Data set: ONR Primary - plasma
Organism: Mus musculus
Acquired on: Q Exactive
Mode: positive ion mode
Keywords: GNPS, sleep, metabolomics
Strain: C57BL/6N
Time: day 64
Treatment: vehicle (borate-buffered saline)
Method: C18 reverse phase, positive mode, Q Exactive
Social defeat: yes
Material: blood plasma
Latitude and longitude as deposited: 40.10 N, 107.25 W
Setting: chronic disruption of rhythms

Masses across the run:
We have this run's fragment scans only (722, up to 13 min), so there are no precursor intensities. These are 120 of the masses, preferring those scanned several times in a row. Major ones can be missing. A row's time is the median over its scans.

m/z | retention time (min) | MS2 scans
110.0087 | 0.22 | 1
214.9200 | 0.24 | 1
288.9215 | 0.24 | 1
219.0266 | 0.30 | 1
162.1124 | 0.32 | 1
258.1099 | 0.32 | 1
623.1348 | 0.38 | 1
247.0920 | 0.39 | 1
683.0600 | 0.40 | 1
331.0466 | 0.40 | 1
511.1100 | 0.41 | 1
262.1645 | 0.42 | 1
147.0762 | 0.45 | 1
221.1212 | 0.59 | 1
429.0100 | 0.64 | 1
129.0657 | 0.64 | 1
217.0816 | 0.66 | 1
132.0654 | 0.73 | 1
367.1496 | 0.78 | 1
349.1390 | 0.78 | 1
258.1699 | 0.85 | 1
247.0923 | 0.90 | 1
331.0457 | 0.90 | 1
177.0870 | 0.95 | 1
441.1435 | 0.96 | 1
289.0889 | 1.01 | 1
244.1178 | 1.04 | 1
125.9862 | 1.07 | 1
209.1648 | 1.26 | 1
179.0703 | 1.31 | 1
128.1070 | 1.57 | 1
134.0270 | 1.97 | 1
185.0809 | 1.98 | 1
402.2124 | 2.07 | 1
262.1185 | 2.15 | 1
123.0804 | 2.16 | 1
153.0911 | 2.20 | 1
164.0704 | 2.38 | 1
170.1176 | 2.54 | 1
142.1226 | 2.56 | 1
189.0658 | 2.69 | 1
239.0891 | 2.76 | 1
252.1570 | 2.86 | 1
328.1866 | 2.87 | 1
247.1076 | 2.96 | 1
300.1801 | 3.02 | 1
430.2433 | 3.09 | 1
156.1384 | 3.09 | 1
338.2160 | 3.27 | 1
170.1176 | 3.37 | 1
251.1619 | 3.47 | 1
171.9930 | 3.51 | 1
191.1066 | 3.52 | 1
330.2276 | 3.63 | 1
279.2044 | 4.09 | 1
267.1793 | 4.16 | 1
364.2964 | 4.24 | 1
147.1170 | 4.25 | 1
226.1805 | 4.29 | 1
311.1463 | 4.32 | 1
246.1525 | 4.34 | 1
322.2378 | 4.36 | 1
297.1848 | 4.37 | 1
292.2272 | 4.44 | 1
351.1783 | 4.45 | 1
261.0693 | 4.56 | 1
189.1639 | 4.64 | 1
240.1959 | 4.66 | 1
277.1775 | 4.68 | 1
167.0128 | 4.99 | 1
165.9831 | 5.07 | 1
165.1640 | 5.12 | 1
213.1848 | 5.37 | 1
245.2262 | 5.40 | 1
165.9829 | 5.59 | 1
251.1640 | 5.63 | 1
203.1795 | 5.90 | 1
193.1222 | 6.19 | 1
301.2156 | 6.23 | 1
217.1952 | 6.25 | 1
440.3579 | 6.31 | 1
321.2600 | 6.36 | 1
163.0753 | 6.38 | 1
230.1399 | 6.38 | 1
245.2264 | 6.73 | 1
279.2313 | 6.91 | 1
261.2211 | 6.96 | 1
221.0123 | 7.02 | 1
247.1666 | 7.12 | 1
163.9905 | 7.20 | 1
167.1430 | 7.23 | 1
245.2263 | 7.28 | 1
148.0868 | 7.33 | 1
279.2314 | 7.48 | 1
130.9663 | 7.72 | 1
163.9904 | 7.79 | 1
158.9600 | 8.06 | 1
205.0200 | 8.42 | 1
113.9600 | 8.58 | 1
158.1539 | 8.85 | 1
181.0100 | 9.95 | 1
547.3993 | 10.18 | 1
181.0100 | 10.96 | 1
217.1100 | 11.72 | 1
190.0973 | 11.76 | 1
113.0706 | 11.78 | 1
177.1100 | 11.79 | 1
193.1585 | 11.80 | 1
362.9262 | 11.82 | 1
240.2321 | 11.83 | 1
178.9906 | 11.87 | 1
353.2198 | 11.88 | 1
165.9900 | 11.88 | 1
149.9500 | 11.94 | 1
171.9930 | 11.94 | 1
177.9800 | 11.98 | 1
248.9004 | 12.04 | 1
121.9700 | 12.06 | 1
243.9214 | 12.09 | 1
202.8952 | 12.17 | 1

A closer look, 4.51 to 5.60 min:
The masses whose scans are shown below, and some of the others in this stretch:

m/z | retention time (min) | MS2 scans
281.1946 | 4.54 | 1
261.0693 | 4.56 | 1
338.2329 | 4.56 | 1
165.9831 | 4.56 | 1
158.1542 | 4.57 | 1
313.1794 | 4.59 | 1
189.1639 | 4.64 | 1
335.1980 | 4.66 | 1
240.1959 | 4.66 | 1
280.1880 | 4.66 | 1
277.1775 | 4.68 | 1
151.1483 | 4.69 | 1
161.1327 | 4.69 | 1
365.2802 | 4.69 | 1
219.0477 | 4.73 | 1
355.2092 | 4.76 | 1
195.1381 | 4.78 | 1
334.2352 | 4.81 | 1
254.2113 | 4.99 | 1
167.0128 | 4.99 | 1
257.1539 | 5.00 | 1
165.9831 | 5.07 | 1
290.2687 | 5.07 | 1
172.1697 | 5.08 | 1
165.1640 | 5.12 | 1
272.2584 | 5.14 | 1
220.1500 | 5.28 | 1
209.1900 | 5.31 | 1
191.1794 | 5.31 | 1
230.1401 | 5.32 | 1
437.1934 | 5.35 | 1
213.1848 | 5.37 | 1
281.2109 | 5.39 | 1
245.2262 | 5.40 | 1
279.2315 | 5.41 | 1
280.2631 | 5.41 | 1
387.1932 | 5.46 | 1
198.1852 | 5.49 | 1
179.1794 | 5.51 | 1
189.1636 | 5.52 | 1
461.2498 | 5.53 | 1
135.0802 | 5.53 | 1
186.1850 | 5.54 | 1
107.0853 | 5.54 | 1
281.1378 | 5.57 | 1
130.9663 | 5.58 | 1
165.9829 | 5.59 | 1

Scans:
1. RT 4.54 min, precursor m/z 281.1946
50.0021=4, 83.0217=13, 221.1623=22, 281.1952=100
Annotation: Best ion formula, uncertain: C12H26N4NaO2+. (p = 0.65).
Fragment ions:
50.0021 = C3N+
221.1623 = C11H22N2NaO+
281.1952 = C12H26N4NaO2+ (precursor)

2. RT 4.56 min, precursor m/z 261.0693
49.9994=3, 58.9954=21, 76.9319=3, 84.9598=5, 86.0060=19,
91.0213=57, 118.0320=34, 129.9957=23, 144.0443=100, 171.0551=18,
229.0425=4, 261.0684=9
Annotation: Ion formula C13H13N2O2S+; adduct and structure open. (p = 0.90).
Fragment ions:
58.9954 = C2H3S+
86.0060 = C3H4NS+
91.0213 = C3H7OS+
118.0320 = C4H8NOS+
129.9957 = C4H4NO2S+
144.0443 = C9H6NO+
171.0551 = C10H7N2O+
229.0425 = C12H9N2OS+
261.0684 = C13H13N2O2S+ (precursor)

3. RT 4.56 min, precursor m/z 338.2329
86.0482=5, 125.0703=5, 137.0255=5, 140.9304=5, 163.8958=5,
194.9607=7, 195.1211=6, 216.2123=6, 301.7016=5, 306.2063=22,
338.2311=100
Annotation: Best ion formula, uncertain: C19H32NO4+. A better scan would help confirm this.

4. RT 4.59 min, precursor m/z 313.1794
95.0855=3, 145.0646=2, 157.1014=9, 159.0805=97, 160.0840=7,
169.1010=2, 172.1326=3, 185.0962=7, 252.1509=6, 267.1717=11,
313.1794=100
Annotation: Ion formula C20H25O3+; adduct and structure open. (p = 1.00).
Fragment ions:
157.1014 = C12H13+
159.0805 = C11H11O+
185.0962 = C13H13O+
313.1794 = C20H25O3+ (precursor)

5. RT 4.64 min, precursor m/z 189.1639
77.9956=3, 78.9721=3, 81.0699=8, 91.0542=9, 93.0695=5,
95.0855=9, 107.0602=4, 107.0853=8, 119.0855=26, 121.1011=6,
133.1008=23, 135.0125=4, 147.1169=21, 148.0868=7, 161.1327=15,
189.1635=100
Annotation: Ion formula C14H21+; adduct and structure open. (p = 1.00).
Fragment ions:
81.0699 = C6H9+
91.0542 = C7H7+
93.0695 = C7H9+
95.0855 = C7H11+
107.0853 = C8H11+
119.0855 = C9H11+
121.1011 = C9H13+
133.1008 = C10H13+
147.1169 = C11H15+
161.1327 = C12H17+
189.1635 = C14H21+ (precursor)

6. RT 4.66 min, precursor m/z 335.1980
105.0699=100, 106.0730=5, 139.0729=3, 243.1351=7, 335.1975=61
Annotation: C19H23N6+; most likely C19H22N6 as [M+H]+. No structure assigned. (p = 0.98).
Chance of each structure for C19H22N6 [M+H]+:
5% 2-N,4-N-bis(2-phenylethyl)-1,3,5-triazine-2,4,6-triamine, Nc1nc(NCCc2ccccc2)nc(NCCc2ccccc2)n1
5% Cc1ccccc1CNc1nc(N)nc(NCc2ccccc2C)n1 (in silico)
3% Cc1ccc(CNc2nc(N)nc(NCc3ccc(C)cc3)n2)cc1 (in silico)
87% none of these
Fragment ions:
105.0699 = C8H9+
243.1351 = C12H15N6+
335.1975 = C19H23N6+ (precursor)

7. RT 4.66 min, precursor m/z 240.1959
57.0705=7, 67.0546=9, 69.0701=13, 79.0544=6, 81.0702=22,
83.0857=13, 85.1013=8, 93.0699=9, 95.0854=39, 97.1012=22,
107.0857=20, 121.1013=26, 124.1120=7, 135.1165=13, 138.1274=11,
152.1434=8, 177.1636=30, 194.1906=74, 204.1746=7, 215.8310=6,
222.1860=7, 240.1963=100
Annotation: Ion formula C14H26NO2+; adduct and structure open. (p = 1.00).
Chance of each structure:
11% 14-amino-14-oxotetradecanoic acid, NC(=O)CCCCCCCCCCCCC(=O)O as [M+H-H2O]+ (in silico)
9% azacyclopentadecane-2,15-dione, O=C1CCCCCCCCCCCCC(=O)N1 as [M+H]+
5% 13-cyanotridecanoic acid, N#CCCCCCCCCCCCCC(=O)O as [M+H]+
75% none of these
Fragment ions:
57.0705 = C4H9+
67.0546 = C5H7+
69.0701 = C5H9+
79.0544 = C6H7+
81.0702 = C6H9+
83.0857 = C6H11+
85.1013 = C6H13+
93.0699 = C7H9+
95.0854 = C7H11+
97.1012 = C7H13+
107.0857 = C8H11+
121.1013 = C9H13+
124.1120 = C8H14N+
135.1165 = C10H15+
138.1274 = C9H16N+
152.1434 = C10H18N+
177.1636 = C13H21+
194.1906 = C13H24N+
204.1746 = C14H22N+
222.1860 = C14H24NO+
240.1963 = C14H26NO2+ (precursor)

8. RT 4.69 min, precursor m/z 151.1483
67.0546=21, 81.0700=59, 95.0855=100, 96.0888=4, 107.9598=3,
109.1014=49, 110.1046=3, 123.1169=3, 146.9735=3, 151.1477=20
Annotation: Ion formula C11H19+; adduct and structure open. (p = 1.00).
Fragment ions:
67.0546 = C5H7+
81.0700 = C6H9+
95.0855 = C7H11+
109.1014 = C8H13+
151.1477 = C11H19+ (precursor)

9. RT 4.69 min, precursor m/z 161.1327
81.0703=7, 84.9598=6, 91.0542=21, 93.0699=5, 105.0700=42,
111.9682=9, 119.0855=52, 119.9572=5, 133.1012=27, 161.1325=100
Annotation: Ion formula C12H17+; adduct and structure open. (p = 1.00).
Chance of each structure for C12H18O [M+H-H2O]+:
13% CC1(C)C2CC=C(C3(O)CC3)C1C2
8% 2-ethenyl-6-ethylidenebicyclo[2.2.2]octan-2-ol, C=CC1(O)CC2CCC1C(=CC)C2
79% none of these
Fragment ions:
81.0703 = C6H9+
91.0542 = C7H7+
93.0699 = C7H9+
105.0700 = C8H9+
119.0855 = C9H11+
133.1012 = C10H13+
161.1325 = C12H17+ (precursor)

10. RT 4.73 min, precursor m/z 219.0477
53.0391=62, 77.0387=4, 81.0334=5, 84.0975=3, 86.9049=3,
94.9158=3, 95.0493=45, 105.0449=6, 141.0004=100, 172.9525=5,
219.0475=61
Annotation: Likely Diphenylsulfone, O=S(=O)(c1ccccc1)c1ccccc1 (C12H10O2S, [M+H]+). (p = 0.89). Likely class: Benzene and substituted derivatives.
Chance of each structure for C12H10O2S [M+H]+:
89% Diphenylsulfone, O=S(=O)(c1ccccc1)c1ccccc1
11% none of these
Fragment ions:
53.0391 = C4H5+
81.0334 = C5H5O+
95.0493 = C6H7O+
141.0004 = C6H5O2S+
219.0475 = C12H11O2S+ (precursor)

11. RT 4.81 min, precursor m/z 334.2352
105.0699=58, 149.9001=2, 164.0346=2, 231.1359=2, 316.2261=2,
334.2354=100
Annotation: Ion formula C18H33NNaO3+; adduct and structure open. (p = 0.91).
Fragment ions:
105.0699 = C8H9+
334.2354 = C18H33NNaO3+ (precursor)

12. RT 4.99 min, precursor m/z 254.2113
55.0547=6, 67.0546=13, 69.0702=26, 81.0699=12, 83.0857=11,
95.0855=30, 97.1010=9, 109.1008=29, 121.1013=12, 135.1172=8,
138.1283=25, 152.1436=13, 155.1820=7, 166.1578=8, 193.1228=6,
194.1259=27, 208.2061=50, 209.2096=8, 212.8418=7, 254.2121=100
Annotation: Ion formula C15H28NO2+; adduct and structure open. (p = 1.00).
Fragment ions:
55.0547 = C4H7+
67.0546 = C5H7+
69.0702 = C5H9+
81.0699 = C6H9+
83.0857 = C6H11+
95.0855 = C7H11+
97.1010 = C7H13+
109.1008 = C8H13+
121.1013 = C9H13+
135.1172 = C10H15+
138.1283 = C9H16N+
152.1436 = C10H18N+
208.2061 = C14H26N+
254.2121 = C15H28NO2+ (precursor)

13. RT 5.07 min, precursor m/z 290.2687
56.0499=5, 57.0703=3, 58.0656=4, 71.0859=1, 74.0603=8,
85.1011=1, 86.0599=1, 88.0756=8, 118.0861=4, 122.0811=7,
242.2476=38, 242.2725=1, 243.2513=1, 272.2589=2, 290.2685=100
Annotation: C16H36NO3+; most likely C16H35NO3 as [M+H]+. No structure assigned. (p = 0.90).
Chance of each structure for C16H35NO3 [M+H]+:
49% N,N-bis(2-hydroxyethyl)dodecan-1-amine oxide, CCCCCCCCCCCC[N+]([O-])(CCO)CCO
51% none of these
Fragment ions:
56.0499 = C3H6N+
57.0703 = C4H9+
58.0656 = C3H8N+
74.0603 = C3H8NO+
88.0756 = C4H10NO+
118.0861 = C5H12NO2+
122.0811 = C4H12NO3+
242.2476 = C15H32NO+
272.2589 = C16H34NO2+
290.2685 = C16H36NO3+ (precursor)

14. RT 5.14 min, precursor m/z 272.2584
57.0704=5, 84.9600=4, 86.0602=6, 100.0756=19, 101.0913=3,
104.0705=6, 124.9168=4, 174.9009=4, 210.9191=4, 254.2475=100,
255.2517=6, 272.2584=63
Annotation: C16H34NO2+; most likely C16H33NO2 as [M+H]+. No structure assigned. (p = 0.80).
Chance of each structure for C16H33NO2 [M+H]+:
11% CCCCCCCCCCCCN1CCOC(O)C1 (in silico)
89% none of these
Fragment ions:
57.0704 = C4H9+
86.0602 = C4H8NO+
100.0756 = C5H10NO+
104.0705 = C4H10NO2+
254.2475 = C16H32NO+
272.2584 = C16H34NO2+ (precursor)

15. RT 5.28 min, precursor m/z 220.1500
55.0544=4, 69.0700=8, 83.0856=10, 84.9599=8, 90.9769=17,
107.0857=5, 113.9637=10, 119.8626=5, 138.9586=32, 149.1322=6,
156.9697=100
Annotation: Formula: undetermined. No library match.

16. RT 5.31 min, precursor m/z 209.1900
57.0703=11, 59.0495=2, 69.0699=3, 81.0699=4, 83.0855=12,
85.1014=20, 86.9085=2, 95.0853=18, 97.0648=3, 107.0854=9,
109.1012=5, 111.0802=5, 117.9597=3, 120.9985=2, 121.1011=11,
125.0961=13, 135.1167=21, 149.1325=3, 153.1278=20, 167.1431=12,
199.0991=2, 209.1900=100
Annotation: Ion formula C14H25O+; adduct and structure open. (p = 1.00).
Fragment ions:
57.0703 = C4H9+
59.0495 = C3H7O+
69.0699 = C5H9+
81.0699 = C6H9+
83.0855 = C6H11+
85.1014 = C6H13+
95.0853 = C7H11+
97.0648 = C6H9O+
107.0854 = C8H11+
109.1012 = C8H13+
111.0802 = C7H11O+
121.1011 = C9H13+
125.0961 = C8H13O+
135.1167 = C10H15+
149.1325 = C11H17+
153.1278 = C10H17O+
167.1431 = C11H19O+
209.1900 = C14H25O+ (precursor)

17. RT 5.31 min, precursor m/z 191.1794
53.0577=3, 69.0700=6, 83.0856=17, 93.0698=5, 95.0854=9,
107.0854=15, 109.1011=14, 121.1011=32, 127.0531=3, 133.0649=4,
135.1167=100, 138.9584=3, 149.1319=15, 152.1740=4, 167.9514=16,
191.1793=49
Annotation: Ion formula C14H23+; adduct and structure open. (p = 1.00).
Fragment ions:
69.0700 = C5H9+
83.0856 = C6H11+
93.0698 = C7H9+
95.0854 = C7H11+
107.0854 = C8H11+
109.1011 = C8H13+
121.1011 = C9H13+
135.1167 = C10H15+
149.1319 = C11H17+
191.1793 = C14H23+ (precursor)

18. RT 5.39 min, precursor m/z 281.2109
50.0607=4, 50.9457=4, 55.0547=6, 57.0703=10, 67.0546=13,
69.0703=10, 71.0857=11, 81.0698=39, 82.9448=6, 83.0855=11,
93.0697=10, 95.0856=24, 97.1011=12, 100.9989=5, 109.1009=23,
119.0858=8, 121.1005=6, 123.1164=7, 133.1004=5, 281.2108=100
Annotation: Ion formula C17H29O3+; adduct and structure open. (p = 0.99).
Fragment ions:
55.0547 = C4H7+
57.0703 = C4H9+
67.0546 = C5H7+
69.0703 = C5H9+
71.0857 = C5H11+
81.0698 = C6H9+
83.0855 = C6H11+
93.0697 = C7H9+
95.0856 = C7H11+
97.1011 = C7H13+
109.1009 = C8H13+
119.0858 = C9H11+
121.1005 = C9H13+
123.1164 = C9H15+
133.1004 = C10H13+
281.2108 = C17H29O3+ (precursor)

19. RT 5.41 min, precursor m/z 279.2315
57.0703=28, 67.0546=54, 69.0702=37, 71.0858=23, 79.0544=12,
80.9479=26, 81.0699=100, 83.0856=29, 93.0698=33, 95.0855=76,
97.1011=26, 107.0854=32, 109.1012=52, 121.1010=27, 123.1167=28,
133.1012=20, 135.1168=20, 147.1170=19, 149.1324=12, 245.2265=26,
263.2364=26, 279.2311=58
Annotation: Ion formula C18H31O2+; adduct and structure open. (p = 1.00).
Fragment ions:
57.0703 = C4H9+
67.0546 = C5H7+
69.0702 = C5H9+
71.0858 = C5H11+
79.0544 = C6H7+
81.0699 = C6H9+
83.0856 = C6H11+
93.0698 = C7H9+
95.0855 = C7H11+
97.1011 = C7H13+
107.0854 = C8H11+
109.1012 = C8H13+
121.1010 = C9H13+
123.1167 = C9H15+
133.1012 = C10H13+
135.1168 = C10H15+
147.1170 = C11H15+
149.1324 = C11H17+
279.2311 = C18H31O2+ (precursor)

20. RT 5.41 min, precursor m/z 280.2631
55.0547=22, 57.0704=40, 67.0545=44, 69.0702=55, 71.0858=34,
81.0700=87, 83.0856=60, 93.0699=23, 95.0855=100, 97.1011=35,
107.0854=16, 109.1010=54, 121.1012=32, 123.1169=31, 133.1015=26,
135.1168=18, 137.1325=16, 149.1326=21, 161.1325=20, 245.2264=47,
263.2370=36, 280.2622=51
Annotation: Ion formula C18H34NO+; adduct and structure open. (p = 1.00). Likely class: Fatty Acyls.
Fragment ions:
55.0547 = C4H7+
57.0704 = C4H9+
67.0545 = C5H7+
69.0702 = C5H9+
71.0858 = C5H11+
81.0700 = C6H9+
83.0856 = C6H11+
93.0699 = C7H9+
95.0855 = C7H11+
97.1011 = C7H13+
107.0854 = C8H11+
109.1010 = C8H13+
121.1012 = C9H13+
123.1169 = C9H15+
133.1015 = C10H13+
135.1168 = C10H15+
137.1325 = C10H17+
149.1326 = C11H17+
245.2264 = C18H29+
263.2370 = C18H31O+
280.2622 = C18H34NO+ (precursor)

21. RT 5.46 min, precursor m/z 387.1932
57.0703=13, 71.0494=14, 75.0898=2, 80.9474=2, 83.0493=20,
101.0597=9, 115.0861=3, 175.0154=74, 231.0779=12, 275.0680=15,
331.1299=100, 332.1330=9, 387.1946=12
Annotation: Best ion formula, uncertain: C21H27N2O5+. (p = 0.75).
Fragment ions:
57.0703 = C4H9+
71.0494 = C4H7O+
83.0493 = C5H7O+
101.0597 = C5H9O2+
331.1299 = C17H19N2O5+
387.1946 = C21H27N2O5+ (precursor)

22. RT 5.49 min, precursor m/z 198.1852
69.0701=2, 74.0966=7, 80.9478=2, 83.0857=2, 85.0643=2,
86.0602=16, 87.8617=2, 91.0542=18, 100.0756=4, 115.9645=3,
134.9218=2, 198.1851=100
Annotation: C12H24NO+; most likely C12H23NO as [M+H]+. No structure assigned. (p = 0.81).
Fragment ions:
69.0701 = C5H9+
74.0966 = C4H12N+
83.0857 = C6H11+
85.0643 = C5H9O+
86.0602 = C4H8NO+
91.0542 = C7H7+
100.0756 = C5H10NO+
198.1851 = C12H24NO+ (precursor)

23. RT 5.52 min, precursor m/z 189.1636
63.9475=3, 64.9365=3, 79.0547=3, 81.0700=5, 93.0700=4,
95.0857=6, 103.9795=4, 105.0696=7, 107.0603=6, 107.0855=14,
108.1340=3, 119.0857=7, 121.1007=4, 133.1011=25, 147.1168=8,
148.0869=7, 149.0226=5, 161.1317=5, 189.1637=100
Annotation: Ion formula C14H21+; adduct and structure open. (p = 1.00).
Chance of each structure for C14H22O [M+H-H2O]+:
9% C=C(C)C1CCC2(C)CCC(O)C=C2C1
3% CC1(O)CCC2C=CCC3C(C21)C3(C)C (in silico)
3% CC1=CC2(C=CC(C)O2)C(C(C)C)CC1
85% none of these
Fragment ions:
79.0547 = C6H7+
81.0700 = C6H9+
93.0700 = C7H9+
95.0857 = C7H11+
105.0696 = C8H9+
107.0855 = C8H11+
119.0857 = C9H11+
121.1007 = C9H13+
133.1011 = C10H13+
147.1168 = C11H15+
161.1317 = C12H17+
189.1637 = C14H21+ (precursor)

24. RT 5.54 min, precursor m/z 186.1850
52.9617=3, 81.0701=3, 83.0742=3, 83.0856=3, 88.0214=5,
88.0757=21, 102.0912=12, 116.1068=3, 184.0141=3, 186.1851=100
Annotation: C11H24NO+; most likely C11H23NO as [M+H]+. No structure assigned. (p = 0.95).
Chance of each structure for C11H23NO [M+H]+:
49% undecanamide, CCCCCCCCCCC(N)=O
51% none of these
Fragment ions:
81.0701 = C6H9+
83.0856 = C6H11+
88.0757 = C4H10NO+
102.0912 = C5H12NO+
116.1068 = C6H14NO+
186.1851 = C11H24NO+ (precursor)

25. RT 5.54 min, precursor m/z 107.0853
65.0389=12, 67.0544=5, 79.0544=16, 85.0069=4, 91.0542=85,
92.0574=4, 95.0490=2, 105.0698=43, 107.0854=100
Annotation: Ion formula C8H11+; adduct and structure open. (p = 1.00).
Fragment ions:
65.0389 = C5H5+
67.0544 = C5H7+
79.0544 = C6H7+
91.0542 = C7H7+
107.0854 = C8H11+ (precursor)

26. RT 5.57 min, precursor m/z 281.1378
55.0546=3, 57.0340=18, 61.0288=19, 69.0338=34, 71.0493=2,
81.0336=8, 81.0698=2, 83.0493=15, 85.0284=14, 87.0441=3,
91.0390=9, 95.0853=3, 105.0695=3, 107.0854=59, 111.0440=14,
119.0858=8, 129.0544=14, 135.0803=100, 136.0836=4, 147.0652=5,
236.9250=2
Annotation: Ion formula C15H21O5+; adduct and structure open. (p = 1.00).
Chance of each structure for C15H22O6 [M+H-H2O]+:
27% Cc1ccc(C2OC(CO)C(O)C(C(O)CO)O2)cc1C
9% Cc1ccc(C2OCC(O)C(C(O)C(O)CO)O2)cc1C
7% Cc1ccc(C2OCC(O)C(C(O)C(O)CO)O2)c(C)c1
57% none of these
Fragment ions:
57.0340 = C3H5O+
61.0288 = C2H5O2+
69.0338 = C4H5O+
81.0336 = C5H5O+
83.0493 = C5H7O+
85.0284 = C4H5O2+
91.0390 = C3H7O3+
107.0854 = C8H11+
111.0440 = C6H7O2+
119.0858 = C9H11+
129.0544 = C6H9O3+
135.0803 = C9H11O+
147.0652 = C6H11O4+

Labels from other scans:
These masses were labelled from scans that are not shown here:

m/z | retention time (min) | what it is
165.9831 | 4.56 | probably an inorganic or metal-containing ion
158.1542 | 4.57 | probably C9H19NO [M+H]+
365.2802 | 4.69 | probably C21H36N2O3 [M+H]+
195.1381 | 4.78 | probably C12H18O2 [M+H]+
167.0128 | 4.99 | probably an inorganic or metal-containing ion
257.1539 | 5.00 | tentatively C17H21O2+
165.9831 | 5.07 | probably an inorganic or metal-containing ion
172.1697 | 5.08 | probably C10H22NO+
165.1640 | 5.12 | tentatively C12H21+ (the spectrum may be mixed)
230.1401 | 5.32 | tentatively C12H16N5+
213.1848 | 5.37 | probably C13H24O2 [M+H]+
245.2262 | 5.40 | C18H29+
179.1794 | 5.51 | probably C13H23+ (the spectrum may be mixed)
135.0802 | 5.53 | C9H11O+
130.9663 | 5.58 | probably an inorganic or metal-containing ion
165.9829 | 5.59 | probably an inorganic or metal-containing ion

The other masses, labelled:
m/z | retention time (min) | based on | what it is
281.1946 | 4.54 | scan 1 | tentatively C12H26N4NaO2+
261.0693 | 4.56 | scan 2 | C13H13N2O2S+
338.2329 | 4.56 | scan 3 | tentatively C19H32NO4+
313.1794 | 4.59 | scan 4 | C20H25O3+
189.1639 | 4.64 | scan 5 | C14H21+
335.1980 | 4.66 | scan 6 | probably C19H22N6 [M+H]+
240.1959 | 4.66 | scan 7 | C14H26NO2+
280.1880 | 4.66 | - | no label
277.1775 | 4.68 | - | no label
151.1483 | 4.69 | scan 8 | C11H19+
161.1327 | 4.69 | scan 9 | C12H17+
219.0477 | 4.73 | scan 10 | likely Diphenylsulfone, C12H10O2S [M+H]+, usually a lab contaminant
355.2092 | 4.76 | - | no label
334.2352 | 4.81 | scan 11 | C18H33NNaO3+
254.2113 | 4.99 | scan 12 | C15H28NO2+
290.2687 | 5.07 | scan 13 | probably C16H35NO3 [M+H]+
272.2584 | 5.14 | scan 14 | probably C16H33NO2 [M+H]+
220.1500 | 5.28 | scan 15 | no label
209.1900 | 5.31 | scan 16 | C14H25O+
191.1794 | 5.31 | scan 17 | C14H23+
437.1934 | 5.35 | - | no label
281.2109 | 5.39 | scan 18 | C17H29O3+
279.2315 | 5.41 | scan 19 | C18H31O2+
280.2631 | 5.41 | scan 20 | C18H34NO+
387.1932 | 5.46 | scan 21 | tentatively C21H27N2O5+
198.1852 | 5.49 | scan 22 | probably C12H23NO [M+H]+
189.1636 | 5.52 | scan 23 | C14H21+
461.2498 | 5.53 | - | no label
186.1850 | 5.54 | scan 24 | probably C11H23NO [M+H]+
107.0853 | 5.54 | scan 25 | C8H11+
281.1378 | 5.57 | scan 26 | C15H21O5+